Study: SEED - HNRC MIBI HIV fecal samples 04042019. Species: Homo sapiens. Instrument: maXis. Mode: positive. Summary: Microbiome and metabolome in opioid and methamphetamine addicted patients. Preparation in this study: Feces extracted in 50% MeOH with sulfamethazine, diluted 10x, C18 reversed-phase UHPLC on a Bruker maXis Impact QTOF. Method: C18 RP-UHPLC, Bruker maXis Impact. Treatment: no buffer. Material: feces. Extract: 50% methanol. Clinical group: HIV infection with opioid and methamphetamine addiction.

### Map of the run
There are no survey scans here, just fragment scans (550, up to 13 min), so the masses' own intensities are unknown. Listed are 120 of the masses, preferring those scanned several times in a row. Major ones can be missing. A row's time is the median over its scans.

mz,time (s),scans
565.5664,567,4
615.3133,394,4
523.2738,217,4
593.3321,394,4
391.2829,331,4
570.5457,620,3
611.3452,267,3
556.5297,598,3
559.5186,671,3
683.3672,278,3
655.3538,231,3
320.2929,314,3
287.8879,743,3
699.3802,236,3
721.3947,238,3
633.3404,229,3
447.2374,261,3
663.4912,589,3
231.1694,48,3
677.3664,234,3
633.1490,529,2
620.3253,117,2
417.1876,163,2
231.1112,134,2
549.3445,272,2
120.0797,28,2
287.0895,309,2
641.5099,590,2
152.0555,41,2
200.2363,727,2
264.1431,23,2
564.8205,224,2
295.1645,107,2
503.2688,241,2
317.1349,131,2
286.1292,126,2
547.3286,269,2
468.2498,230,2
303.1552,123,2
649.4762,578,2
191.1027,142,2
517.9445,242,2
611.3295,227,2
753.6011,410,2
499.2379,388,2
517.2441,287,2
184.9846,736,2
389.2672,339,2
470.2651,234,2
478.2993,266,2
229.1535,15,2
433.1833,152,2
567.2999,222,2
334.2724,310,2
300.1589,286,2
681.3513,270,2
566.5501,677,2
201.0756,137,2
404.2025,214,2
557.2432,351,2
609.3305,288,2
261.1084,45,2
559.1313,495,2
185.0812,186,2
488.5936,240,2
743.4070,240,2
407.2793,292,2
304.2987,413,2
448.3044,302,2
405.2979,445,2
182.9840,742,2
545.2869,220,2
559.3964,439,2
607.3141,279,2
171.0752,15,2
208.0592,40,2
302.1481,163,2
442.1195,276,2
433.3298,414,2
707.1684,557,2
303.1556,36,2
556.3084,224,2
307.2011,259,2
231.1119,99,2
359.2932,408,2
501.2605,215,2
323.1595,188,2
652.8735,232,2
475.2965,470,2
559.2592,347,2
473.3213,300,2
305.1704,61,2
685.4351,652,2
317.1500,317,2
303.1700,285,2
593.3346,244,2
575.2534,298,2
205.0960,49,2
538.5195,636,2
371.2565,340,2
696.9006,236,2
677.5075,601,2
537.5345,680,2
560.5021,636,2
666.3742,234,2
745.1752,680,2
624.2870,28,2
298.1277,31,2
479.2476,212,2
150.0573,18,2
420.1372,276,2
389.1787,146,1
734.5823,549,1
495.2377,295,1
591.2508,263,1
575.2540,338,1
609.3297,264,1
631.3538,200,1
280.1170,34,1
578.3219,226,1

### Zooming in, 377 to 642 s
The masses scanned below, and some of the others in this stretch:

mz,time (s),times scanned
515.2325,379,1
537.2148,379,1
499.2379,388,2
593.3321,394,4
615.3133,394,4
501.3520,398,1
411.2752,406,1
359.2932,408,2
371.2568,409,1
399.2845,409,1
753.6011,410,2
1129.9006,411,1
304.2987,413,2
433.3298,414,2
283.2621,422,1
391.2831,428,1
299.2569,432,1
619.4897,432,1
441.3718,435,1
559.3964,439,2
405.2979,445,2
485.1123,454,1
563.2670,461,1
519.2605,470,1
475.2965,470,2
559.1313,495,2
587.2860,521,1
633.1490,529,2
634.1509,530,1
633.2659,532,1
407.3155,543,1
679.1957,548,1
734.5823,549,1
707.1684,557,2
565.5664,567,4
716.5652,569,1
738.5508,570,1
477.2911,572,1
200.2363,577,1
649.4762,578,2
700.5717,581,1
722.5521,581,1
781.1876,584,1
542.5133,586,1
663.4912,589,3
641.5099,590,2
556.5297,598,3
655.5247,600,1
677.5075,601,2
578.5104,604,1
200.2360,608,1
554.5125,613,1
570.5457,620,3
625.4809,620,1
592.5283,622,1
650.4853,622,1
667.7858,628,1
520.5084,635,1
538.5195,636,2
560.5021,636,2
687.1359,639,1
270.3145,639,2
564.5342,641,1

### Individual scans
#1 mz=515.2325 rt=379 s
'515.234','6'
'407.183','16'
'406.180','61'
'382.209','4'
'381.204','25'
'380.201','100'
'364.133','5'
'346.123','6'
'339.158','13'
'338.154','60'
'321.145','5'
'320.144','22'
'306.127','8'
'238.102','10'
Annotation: Likely formula C31H31FN2O4 ([M+H]+, ion C31H32FN2O4+). Confidence 0.85.
Candidates for C31H31FN2O4 [M+H]+, with the chance of each: CC(C)c1c(C(=O)Nc2ccc(O)cc2)c(-c2ccccc2)c(-c2ccc(F)cc2)n1CCCCC(=O)O (in silico), p=0.16; other, p=0.84
Peak formulas, by exact mass: 238.102 = C16H13FN+; 346.123 = C22H17FNO2+ loss of C9H15NO2; 515.234 = C31H32FN2O4+ (precursor)

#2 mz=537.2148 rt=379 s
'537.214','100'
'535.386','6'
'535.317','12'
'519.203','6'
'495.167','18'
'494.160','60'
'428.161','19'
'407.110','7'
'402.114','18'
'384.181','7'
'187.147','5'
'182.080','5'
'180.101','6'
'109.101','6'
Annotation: Appears at about the same time as scan 1, and the two masses fit one molecule, C31H31FN2O4, as [M+H]+ there and [M+Na]+ here. So this ion is probably C31H31FN2NaO4+.
Peak formulas, by exact mass: 109.101 = C8H13+; 402.114 = C24H17FNO4+ loss of C7H14NNa; 495.167 = C28H25FN2NaO4+ loss of C3H6; 519.203 = C31H29FN2NaO3+ loss of H2O; 537.214 = C31H31FN2NaO4+ (precursor)

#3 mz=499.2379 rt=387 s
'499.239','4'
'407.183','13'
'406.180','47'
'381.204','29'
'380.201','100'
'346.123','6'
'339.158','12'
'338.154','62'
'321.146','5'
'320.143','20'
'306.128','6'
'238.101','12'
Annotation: [M+H]+ of C31H31FN2O3; best candidate, uncertain: CC(C)c1c(C(=O)Nc2ccccc2)c(-c2ccccc2)c(-c2ccc(F)cc2)n1CCCCC(=O)O. This scan alone may not settle the call. Confidence 0.69.
Candidates for C31H31FN2O3 [M+H]+, with the chance of each: CC(C)c1c(C(=O)Nc2ccccc2)c(-c2ccccc2)c(-c2ccc(F)cc2)n1CCCCC(=O)O, p=0.69; other, p=0.31
Peak formulas, by exact mass: 238.101 = C16H13FN+; 346.123 = C22H17FNO2+ loss of C9H15NO; 499.239 = C31H32FN2O3+ (precursor)

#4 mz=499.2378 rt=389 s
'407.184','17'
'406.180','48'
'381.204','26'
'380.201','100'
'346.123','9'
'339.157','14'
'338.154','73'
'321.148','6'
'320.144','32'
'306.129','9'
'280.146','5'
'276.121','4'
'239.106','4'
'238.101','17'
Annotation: Likely formula C31H31FN2O3 ([M+H]+, ion C31H32FN2O3+). This scan alone may not settle the call. Confidence 0.90.
Candidates for C31H31FN2O3 [M+H]+, with the chance of each: CC(C)c1c(C(=O)Nc2ccccc2)c(-c2ccccc2)c(-c2ccc(F)cc2)n1CCCCC(=O)O, p=0.43; CC(C)c1c(C(=O)Nc2ccccc2)c(-c2ccccc2)c(-c2ccc(F)cc2)n1CCC1OCCO1, p=0.22; other, p=0.35
Peak formulas, by exact mass: 238.101 = C16H13FN+; 280.146 = C19H19FN+; 306.129 = C20H17FNO+ loss of C11H15NO2; 346.123 = C22H17FNO2+ loss of C9H15NO

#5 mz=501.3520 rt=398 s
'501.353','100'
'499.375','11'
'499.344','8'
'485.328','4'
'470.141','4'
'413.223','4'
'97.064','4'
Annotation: The ion is C29H50NaO5+. Another ion of the same compound would help confirm this.

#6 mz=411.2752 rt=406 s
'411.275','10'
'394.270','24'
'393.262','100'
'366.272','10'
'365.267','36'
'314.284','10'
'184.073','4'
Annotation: Precursor loses H2O to 393.262, CH2O2 to 365.267. Ranked ion formulas (unconfirmed): C23H39O6+ 0.81. The first would be C23H38O6 as [M+H]+. Assuming C23H39O6+: assigned ions: 393.262 C23H37O5+, 365.267 C22H37O4+. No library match.

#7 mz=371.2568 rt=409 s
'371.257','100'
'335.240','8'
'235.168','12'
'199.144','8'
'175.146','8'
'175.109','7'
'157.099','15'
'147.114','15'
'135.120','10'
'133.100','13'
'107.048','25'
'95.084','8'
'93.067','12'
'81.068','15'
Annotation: Likely formula C24H34O3 ([M+H]+, ion C24H35O3+). Confidence 0.72. Class: Steroids and steroid derivatives.
Candidates for C24H34O3 [M+H]+, with the chance of each: CC(CCC(=O)O)C1CCC2C3C(=O)C=C4C=CCCC4(C)C3CCC12C (in silico), p=0.11; CC12CCC(O)CC1=CC(=O)C1C2CCC2(C)C1CC(O)C2C1=CCCC1, p=0.10; CC(CCC(=O)O)C1CCC2C3=CC=C4CC(=O)CCC4(C)C3CCC21C, p=0.06; other, p=0.73
Peak formulas, by exact mass: 81.068 = C6H9+; 95.084 = C7H11+; 107.048 = C7H7O+; 133.100 = C10H13+; 147.114 = C11H15+; 157.099 = C12H13+; 175.146 = C13H19+ loss of C11H16O3; 235.168 = C15H23O2+ loss of C9H12O; 371.257 = C24H35O3+ (precursor)

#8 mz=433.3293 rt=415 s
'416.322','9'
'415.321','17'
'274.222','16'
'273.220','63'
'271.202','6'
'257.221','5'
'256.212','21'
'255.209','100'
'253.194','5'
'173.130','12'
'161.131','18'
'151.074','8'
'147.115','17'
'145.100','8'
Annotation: Tentatively Barbourgenin, CC1C2C(CC3C4CCC5CC(O)CCC5(C)C4CCC32C)OC12CCC(CO)CO2 or a related isomer (C27H44O4, [M+H]+). Confidence 0.50.
Peak formulas, by exact mass: 145.100 = C11H13+; 147.115 = C11H15+; 151.074 = C9H11O2+; 161.131 = C12H17+; 173.130 = C13H17+; 255.209 = C19H27+ loss of C8H18O4; 271.202 = C19H27O+ loss of C8H18O3; 273.220 = C19H29O+ loss of C8H16O3; 415.321 = C27H43O3+ loss of H2O

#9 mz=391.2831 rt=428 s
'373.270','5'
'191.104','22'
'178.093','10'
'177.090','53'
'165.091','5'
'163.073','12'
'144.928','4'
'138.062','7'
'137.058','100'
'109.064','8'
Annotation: Likely formula C24H38O4 ([M+H]+, ion C24H39O4+). Confidence 0.81.
Peak formulas, by exact mass: 109.064 = C7H9O+; 137.058 = C8H9O2+; 163.073 = C10H11O2+; 177.090 = C11H13O2+; 191.104 = C12H15O2+; 373.270 = C24H37O3+ loss of H2O

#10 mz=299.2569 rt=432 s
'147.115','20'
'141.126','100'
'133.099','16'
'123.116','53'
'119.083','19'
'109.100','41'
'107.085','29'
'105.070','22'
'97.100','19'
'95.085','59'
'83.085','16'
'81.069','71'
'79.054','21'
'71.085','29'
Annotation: The ion is C18H35O3+. Confidence 1.00.
Peak formulas, by exact mass: 71.085 = C5H11+; 79.054 = C6H7+; 81.069 = C6H9+; 83.085 = C6H11+; 95.085 = C7H11+; 97.100 = C7H13+; 105.070 = C8H9+; 107.085 = C8H11+; 109.100 = C8H13+ loss of C10H22O3; 119.083 = C9H11+; 123.116 = C9H15+ loss of C9H20O3; 133.099 = C10H13+; 141.126 = C9H17O+ loss of C9H18O2; 147.115 = C11H15+

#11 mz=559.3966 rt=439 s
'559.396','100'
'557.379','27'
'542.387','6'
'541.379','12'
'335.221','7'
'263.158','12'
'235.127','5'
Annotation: Tentative composition C32H56NaO6+. Confidence 0.69.
Peak formulas, by exact mass: 235.127 = C12H20NaO3+; 263.158 = C14H24NaO3+; 335.221 = C20H31O4+; 541.379 = C32H54NaO5+ loss of H2O; 559.396 = C32H56NaO6+ (precursor)

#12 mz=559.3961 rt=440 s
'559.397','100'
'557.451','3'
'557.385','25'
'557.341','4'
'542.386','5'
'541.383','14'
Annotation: Tentative composition C32H56NaO6+. This scan alone may not settle the call.

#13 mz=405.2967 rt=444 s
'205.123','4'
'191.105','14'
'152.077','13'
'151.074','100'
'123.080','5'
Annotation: Likely 11'-Carboxy-gamma-chromanol, Cc1c(O)cc2c(c1C)OC(C)(CCCC(C)CCCC(C)CCC(=O)O)CC2 or a close isomer (C25H40O4, [M+H]+). Confidence 0.71.
Peak formulas, by exact mass: 123.080 = C8H11O+; 151.074 = C9H11O2+; 191.105 = C12H15O2+

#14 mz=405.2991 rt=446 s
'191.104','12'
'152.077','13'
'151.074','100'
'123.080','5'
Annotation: Likely 11'-Carboxy-gamma-chromanol, Cc1c(O)cc2c(c1C)OC(C)(CCCC(C)CCCC(C)CCC(=O)O)CC2 or a close isomer (C25H40O4, [M+H]+). Confidence 0.71.
Peak formulas, by exact mass: 123.080 = C8H11O+; 151.074 = C9H11O2+; 191.104 = C12H15O2+

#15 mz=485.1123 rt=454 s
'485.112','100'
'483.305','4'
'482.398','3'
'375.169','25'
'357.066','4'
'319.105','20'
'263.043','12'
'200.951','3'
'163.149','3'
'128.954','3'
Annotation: Tentative composition C23H21F3N2NaO3S+. Another ion of the same compound would help confirm this. Confidence 0.90.
Peak formulas, by exact mass: 200.951 = C4F2N2NaO2S+; 485.112 = C23H21F3N2NaO3S+ (precursor)

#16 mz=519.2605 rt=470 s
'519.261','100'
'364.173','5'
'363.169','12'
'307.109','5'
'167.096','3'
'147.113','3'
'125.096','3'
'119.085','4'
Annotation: Tentative composition C32H36N2NaO3+. Another ion of the same compound would help confirm this. Confidence 0.76.
Peak formulas, by exact mass: 119.085 = C9H11+; 125.096 = C8H13O+; 519.261 = C32H36N2NaO3+ (precursor)

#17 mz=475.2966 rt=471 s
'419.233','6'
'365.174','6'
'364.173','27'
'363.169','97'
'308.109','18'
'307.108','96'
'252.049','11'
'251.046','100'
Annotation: Likely formula C28H43O4P ([M+H]+, ion C28H44O4P+). Confidence 0.90. Class: Organic phosphoric acids and derivatives.
Peak formulas, by exact mass: 307.108 = C16H20O4P+ loss of C12H24; 363.169 = C20H28O4P+ loss of C8H16; 419.233 = C24H36O4P+ loss of C4H8

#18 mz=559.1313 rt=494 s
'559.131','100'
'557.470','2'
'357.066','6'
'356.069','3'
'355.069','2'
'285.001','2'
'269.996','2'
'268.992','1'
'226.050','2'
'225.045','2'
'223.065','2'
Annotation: Reads as siloxane background ion. This scan alone may not settle the call. Confidence 0.93.

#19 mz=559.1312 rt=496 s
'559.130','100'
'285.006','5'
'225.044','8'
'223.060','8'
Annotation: Reads as siloxane background ion. This scan alone may not settle the call. Confidence 0.93.

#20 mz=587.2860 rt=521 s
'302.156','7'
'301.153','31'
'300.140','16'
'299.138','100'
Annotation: Tentative composition C33H39N4O6+. Confidence 0.73. Class: Tetrapyrroles and derivatives.
Peak formulas, by exact mass: 301.153 = C17H21N2O3+

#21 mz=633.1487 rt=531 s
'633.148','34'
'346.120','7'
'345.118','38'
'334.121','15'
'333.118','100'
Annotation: Reads as siloxane background ion. This scan alone may not settle the call. Confidence 0.93.

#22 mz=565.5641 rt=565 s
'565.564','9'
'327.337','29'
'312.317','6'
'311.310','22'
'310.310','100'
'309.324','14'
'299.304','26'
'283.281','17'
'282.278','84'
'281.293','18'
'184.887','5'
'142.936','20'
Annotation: Likely N-[2-(hexadecanoylamino)ethyl]octadecanamide, CCCCCCCCCCCCCCCCCC(=O)NCCNC(=O)CCCCCCCCCCCCCCC or a close isomer (C36H72N2O2, [M+H]+). Confidence 0.73. Class: Fatty Acyls.
Peak formulas, by exact mass: 281.293 = C18H37N2+; 282.278 = C18H36NO+; 299.304 = C18H39N2O+; 309.324 = C20H41N2+; 310.310 = C20H40NO+; 327.337 = C20H43N2O+; 565.564 = C36H73N2O2+ (precursor)

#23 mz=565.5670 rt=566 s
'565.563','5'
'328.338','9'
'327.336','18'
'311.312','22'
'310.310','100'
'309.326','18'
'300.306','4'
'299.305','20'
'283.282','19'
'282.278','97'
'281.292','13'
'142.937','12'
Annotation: Likely N-[2-(hexadecanoylamino)ethyl]octadecanamide, CCCCCCCCCCCCCCCCCC(=O)NCCNC(=O)CCCCCCCCCCCCCCC or a close isomer (C36H72N2O2, [M+H]+). Confidence 0.73. Class: Fatty Acyls.
Peak formulas, by exact mass: 281.292 = C18H37N2+; 282.278 = C18H36NO+; 299.305 = C18H39N2O+; 309.326 = C20H41N2+; 310.310 = C20H40NO+; 327.336 = C20H43N2O+; 565.563 = C36H73N2O2+ (precursor)

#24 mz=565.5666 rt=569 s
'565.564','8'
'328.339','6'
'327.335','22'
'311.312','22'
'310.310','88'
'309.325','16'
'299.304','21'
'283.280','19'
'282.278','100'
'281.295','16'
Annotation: Likely N-[2-(hexadecanoylamino)ethyl]octadecanamide, CCCCCCCCCCCCCCCCCC(=O)NCCNC(=O)CCCCCCCCCCCCCCC or a close isomer (C36H72N2O2, [M+H]+). Confidence 0.73. Class: Fatty Acyls.
Peak formulas, by exact mass: 281.295 = C18H37N2+; 282.278 = C18H36NO+; 299.304 = C18H39N2O+; 309.325 = C20H41N2+; 310.310 = C20H40NO+; 327.335 = C20H43N2O+; 565.564 = C36H73N2O2+ (precursor)

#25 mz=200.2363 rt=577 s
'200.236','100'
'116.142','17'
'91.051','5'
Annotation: The ion is C13H30N+. Confidence 1.00.
Peak formulas, by exact mass: 116.142 = C7H18N+ loss of C6H12; 200.236 = C13H30N+ (precursor)

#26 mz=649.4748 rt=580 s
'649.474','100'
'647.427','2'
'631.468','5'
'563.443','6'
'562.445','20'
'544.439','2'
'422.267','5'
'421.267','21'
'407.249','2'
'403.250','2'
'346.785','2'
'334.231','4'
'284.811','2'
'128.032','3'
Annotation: Likely formula C35H66N2O7 ([M+Na]+, ion C35H66N2NaO7+). Confidence 0.98.
Candidates for C35H66N2O7 [M+Na]+, with the chance of each: NAGlySer 14:0/16:0, CCCCCCCCCCCCCC(=O)OC(CCCCCCCC)CCCCCCC(=O)NCC(=O)NC(CO)C(=O)O, p=0.15; CC(C)CCCCCCCCCCC(=O)OC(CCCCCCCCCCC(C)C)CC(=O)NCC(=O)NC(CO)C(=O)O (in silico), p=0.07; CCCCCCCCCCCCCC(=O)OC(CCCCCCCCCCCCC)CC(=O)NCC(=O)NC(CO)C(=O)O (in silico), p=0.05; other, p=0.73
Peak formulas, by exact mass: 334.231 = C18H33NNaO3+; 407.249 = C20H36N2NaO5+; 421.267 = C21H38N2NaO5+; 563.443 = C33H59N2O5+; 649.474 = C35H66N2NaO7+ (precursor)

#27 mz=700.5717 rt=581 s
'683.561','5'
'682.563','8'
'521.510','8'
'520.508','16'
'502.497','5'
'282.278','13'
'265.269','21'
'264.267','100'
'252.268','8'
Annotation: hexosylceramide; HexCer 18:1;O2/16:0; C40H77NO8; [M+H]+.
Peak formulas, by exact mass: 252.268 = C17H34N+; 264.267 = C18H34N+; 282.278 = C18H36NO+; 502.497 = C34H64NO+ loss of C6H14O7; 520.508 = C34H66NO2+ loss of C6H12O6; 682.563 = C40H76NO7+ loss of H2O

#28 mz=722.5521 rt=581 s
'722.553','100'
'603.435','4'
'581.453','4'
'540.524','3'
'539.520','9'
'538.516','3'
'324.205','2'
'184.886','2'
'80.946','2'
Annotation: Elutes with scan 27, and the two masses fit one molecule, C40H77NO8, as [M+H]+ there and [M+Na]+ here. A weak lead: HexCer 34:1;O2, C40H77NO8, [M+Na]+. Another ion of the same compound would help confirm this. Confidence 0.58.
Peak formulas, by exact mass: 538.516 = C34H68NO3+ loss of C6H9NaO5; 539.520 = C38H67O+; 581.453 = C38H61O4+; 722.553 = C40H77NNaO8+ (precursor)

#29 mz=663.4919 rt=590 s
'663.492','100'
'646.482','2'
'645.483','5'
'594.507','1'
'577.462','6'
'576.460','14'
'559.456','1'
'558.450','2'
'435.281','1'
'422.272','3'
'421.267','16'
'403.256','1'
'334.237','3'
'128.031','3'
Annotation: Tentatively Topostin D (D640), CCCCCCCCCCCCCC(CC(=O)NCC(=O)NC(CO)C(=O)O)OC(=O)CCCCCCCCCCCC(C)C or a related isomer (C36H68N2O7, [M+Na]+). Confidence 0.53. Class: Carboxylic acids and derivatives.
Peak formulas, by exact mass: 128.031 = C3H7NNaO3+; 334.237 = C20H32NO3+; 403.256 = C21H36N2NaO4+; 421.267 = C21H38N2NaO5+; 435.281 = C22H40N2NaO5+; 559.456 = C32H63O7+ loss of C4H5N2Na; 594.507 = C36H68NO5+ loss of NNaO2; 645.483 = C36H66N2NaO6+ loss of H2O; 663.492 = C36H68N2NaO7+ (precursor)

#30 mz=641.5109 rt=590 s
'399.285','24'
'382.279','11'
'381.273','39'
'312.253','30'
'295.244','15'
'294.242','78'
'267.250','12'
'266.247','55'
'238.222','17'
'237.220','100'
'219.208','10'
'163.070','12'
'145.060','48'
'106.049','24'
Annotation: Appears at about the same time as scan 29, and the two masses fit one molecule, C36H68N2O7, as [M+Na]+ there and [M+H]+ here. So this ion is probably C36H69N2O7+.
Peak formulas, by exact mass: 106.049 = C3H8NO3+; 145.060 = C5H9N2O3+; 163.070 = C5H11N2O4+; 219.208 = C16H27+; 237.220 = C16H29O+; 266.247 = C17H32NO+; 294.242 = C18H32NO2+; 312.253 = C18H34NO3+; 381.273 = C21H37N2O4+; 399.285 = C21H39N2O5+

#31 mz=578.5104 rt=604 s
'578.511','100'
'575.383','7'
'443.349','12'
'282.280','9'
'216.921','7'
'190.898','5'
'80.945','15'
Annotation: The ion is C34H69NNaO4+. Another ion of the same compound would help confirm this.

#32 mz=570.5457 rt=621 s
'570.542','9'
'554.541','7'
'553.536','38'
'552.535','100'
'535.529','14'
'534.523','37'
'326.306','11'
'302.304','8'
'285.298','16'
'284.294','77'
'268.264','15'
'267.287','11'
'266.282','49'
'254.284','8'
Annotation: A weak lead: Cer 35:0;O3, C35H71NO4, [M+H]+. Confidence 0.52.
Peak formulas, by exact mass: 254.284 = C17H36N+; 266.282 = C18H36N+; 268.264 = C17H34NO+; 284.294 = C18H38NO+; 302.304 = C18H40NO2+; 326.306 = C20H40NO2+; 534.523 = C35H68NO2+ loss of 2 H2O; 552.535 = C35H70NO3+ loss of H2O; 570.542 = C35H72NO4+ (precursor)

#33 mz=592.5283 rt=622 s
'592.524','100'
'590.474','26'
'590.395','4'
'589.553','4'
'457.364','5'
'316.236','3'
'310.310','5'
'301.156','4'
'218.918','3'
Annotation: Appears at about the same time as scan 32, and together they fit one molecule, C35H71NO4, as [M+H]+ there and [M+Na]+ here. So this ion is probably C35H71NNaO4+.

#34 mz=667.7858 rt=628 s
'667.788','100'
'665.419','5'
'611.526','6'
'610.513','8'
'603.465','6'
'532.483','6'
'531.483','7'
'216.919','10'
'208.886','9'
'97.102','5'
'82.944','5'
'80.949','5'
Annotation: Reads as inorganic or metal-containing ion. This scan alone may not settle the call. Confidence 0.75.

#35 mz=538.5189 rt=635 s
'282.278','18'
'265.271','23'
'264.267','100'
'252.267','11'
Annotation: ceramide; Cer 18:1;O2/16:0; C34H67NO3; [M+H]+. Double-bond positions are not determined.
Peak formulas, by exact mass: 252.267 = C17H34N+; 264.267 = C18H34N+; 282.278 = C18H36NO+

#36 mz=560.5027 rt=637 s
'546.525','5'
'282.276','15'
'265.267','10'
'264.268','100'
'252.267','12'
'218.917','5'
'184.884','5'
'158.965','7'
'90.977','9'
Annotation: Comes out with scan 35, and the two masses fit one molecule, C34H67NO3, as [M+H]+ there and [M+Na]+ here. Probably Cer 34:1;O2, C34H67NO3, as [M+Na]+. Another ion of the same compound would help confirm this. Confidence 0.73.
Peak formulas, by exact mass: 252.267 = C17H34N+; 264.268 = C18H34N+; 282.276 = C18H36NO+

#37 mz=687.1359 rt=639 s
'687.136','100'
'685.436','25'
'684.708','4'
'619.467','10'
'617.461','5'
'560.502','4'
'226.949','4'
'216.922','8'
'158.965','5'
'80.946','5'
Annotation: Reads as inorganic or metal-containing ion. This scan alone may not settle the call. Confidence 0.77.

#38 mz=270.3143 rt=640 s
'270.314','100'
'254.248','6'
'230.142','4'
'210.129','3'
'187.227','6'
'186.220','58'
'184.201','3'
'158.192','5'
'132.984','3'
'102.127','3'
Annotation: The ion is C18H40N+. Confidence 0.97. Class: Organonitrogen compounds. This scan alone may not settle the call.
Peak formulas, by exact mass: 102.127 = C6H16N+ loss of C12H24; 186.220 = C12H28N+ loss of C6H12; 270.314 = C18H40N+ (precursor)

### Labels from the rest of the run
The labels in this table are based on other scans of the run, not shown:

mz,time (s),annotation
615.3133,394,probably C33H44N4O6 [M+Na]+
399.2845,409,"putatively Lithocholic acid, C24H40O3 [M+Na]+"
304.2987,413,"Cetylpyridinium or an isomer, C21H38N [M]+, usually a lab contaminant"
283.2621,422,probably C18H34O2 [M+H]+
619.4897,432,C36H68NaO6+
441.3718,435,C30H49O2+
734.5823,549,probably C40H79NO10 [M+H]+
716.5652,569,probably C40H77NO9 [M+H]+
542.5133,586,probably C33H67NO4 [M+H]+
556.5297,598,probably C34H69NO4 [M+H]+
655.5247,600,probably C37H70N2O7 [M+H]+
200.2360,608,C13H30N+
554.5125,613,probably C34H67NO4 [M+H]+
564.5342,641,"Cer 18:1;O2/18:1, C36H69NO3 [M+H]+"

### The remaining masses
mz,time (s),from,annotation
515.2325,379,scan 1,probably C31H31FN2O4 [M+H]+
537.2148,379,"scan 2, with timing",probably [M+Na]+ of the molecule that gives 515.2325 (C31H31FN2O4)
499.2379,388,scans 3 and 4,"tentatively CC(C)c1c(C(=O)Nc2ccccc2)c(-c2ccccc2)c(-c2ccc(F)cc2)n1CCCCC(=O)O, C31H31FN2O3 [M+H]+"
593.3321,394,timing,probably [M+H]+ of the molecule that gives 615.3133 (C33H44N4O6)
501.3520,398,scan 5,probably C29H50NaO5+
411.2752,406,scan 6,unlabelled
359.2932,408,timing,probably [M+H-H2O]+ of the molecule that gives 399.2845 (putatively Lithocholic acid)
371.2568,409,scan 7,probably C24H34O3 [M+H]+
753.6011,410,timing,probably [2M+H]+ of the molecule that gives 399.2845 (putatively Lithocholic acid)
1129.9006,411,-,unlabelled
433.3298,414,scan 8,"tentatively Barbourgenin or an isomer, C27H44O4 [M+H]+"
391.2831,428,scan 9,probably C24H38O4 [M+H]+
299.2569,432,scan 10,C18H35O3+
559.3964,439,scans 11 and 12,tentatively C32H56NaO6+
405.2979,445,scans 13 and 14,"likely 11'-Carboxy-gamma-chromanol or an isomer, C25H40O4 [M+H]+"
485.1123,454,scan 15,tentatively C23H21F3N2NaO3S+
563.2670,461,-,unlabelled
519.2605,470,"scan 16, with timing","tentatively C32H36N2NaO3+, though it may just be [M+2Na-H]+ of the molecule that gives 475.2965 (C28H43O4P)"
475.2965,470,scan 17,probably C28H43O4P [M+H]+
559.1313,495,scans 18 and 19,probably a siloxane background ion
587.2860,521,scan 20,tentatively C33H39N4O6+
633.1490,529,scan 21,probably a siloxane background ion
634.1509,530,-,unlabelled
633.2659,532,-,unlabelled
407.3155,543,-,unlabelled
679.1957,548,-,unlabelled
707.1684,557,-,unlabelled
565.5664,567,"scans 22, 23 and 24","likely N-[2-(hexadecanoylamino)ethyl]octadecanamide or an isomer, C36H72N2O2 [M+H]+, usually a lab contaminant"
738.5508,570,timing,probably [M+Na]+ of the molecule that gives 716.5652 (C40H77NO9)
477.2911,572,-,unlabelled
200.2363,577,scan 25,C13H30N+
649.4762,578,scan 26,probably C35H66N2O7 [M+Na]+
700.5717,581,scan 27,"HexCer 18:1;O2/16:0, C40H77NO8 [M+H]+"
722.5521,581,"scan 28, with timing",probably [M+Na]+ of the molecule that gives 700.5717 (HexCer 18:1;O2/16:0)
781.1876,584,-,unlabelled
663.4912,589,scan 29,"tentatively Topostin D (D640) or an isomer, C36H68N2O7 [M+Na]+"
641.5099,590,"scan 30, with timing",probably [M+H]+ of the molecule that gives 663.4912 (tentatively Topostin D (D640) or an isomer)
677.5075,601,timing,probably [M+Na]+ of the molecule that gives 655.5247 (C37H70N2O7)
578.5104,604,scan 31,probably C34H69NNaO4+
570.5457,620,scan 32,"tentatively Cer 35:0;O3, C35H71NO4 [M+H]+"
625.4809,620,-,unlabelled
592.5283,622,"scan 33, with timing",probably [M+Na]+ of the molecule that gives 570.5457 (tentatively Cer 35:0;O3)
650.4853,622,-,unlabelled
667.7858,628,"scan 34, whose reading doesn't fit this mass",unlabelled
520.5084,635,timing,probably [M+H-H2O]+ of the molecule that gives 538.5195 (Cer 18:1;O2/16:0)
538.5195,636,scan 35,"Cer 18:1;O2/16:0, C34H67NO3 [M+H]+"
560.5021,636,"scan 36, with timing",probably [M+Na]+ of the molecule that gives 538.5195 (Cer 18:1;O2/16:0)
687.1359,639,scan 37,probably an inorganic or metal-containing ion
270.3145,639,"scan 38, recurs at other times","probably C18H40N+ (perhaps background, or a peak's tail)"

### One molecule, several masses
- At 379 s, 2 masses probably come from one molecule, C31H31FN2O4: 515.2325 [M+H]+ and 537.2148 [M+Na]+.
- At 394 s, 2 masses probably come from one molecule, C33H44N4O6: 615.3133 [M+Na]+ and 593.3321 [M+H]+.
- At 409 s, 3 masses probably come from one molecule, putatively Lithocholic acid (C24H40O3): 399.2845 [M+Na]+, 359.2932 [M+H-H2O]+ and 753.6011 [2M+H]+.
- At 569 s, 2 masses probably come from one molecule, C40H77NO9: 716.5652 [M+H]+ and 738.5508 [M+Na]+.
- At 581 s, 2 masses probably come from one molecule, HexCer 18:1;O2/16:0 (C40H77NO8): 700.5717 [M+H]+ and 722.5521 [M+Na]+.
- At 589 s, 2 masses probably come from one molecule, tentatively Topostin D (D640) or an isomer (C36H68N2O7): 663.4912 [M+Na]+ and 641.5099 [M+H]+.
- At 600 s, 2 masses probably come from one molecule, C37H70N2O7: 655.5247 [M+H]+ and 677.5075 [M+Na]+.
- At 620 s, 2 masses probably come from one molecule, tentatively Cer 35:0;O3 (C35H71NO4): 570.5457 [M+H]+ and 592.5283 [M+Na]+.
- At 636 s, 3 masses probably come from one molecule, Cer 18:1;O2/16:0 (C34H67NO3): 538.5195 [M+H]+, 560.5021 [M+Na]+ and 520.5084 [M+H-H2O]+.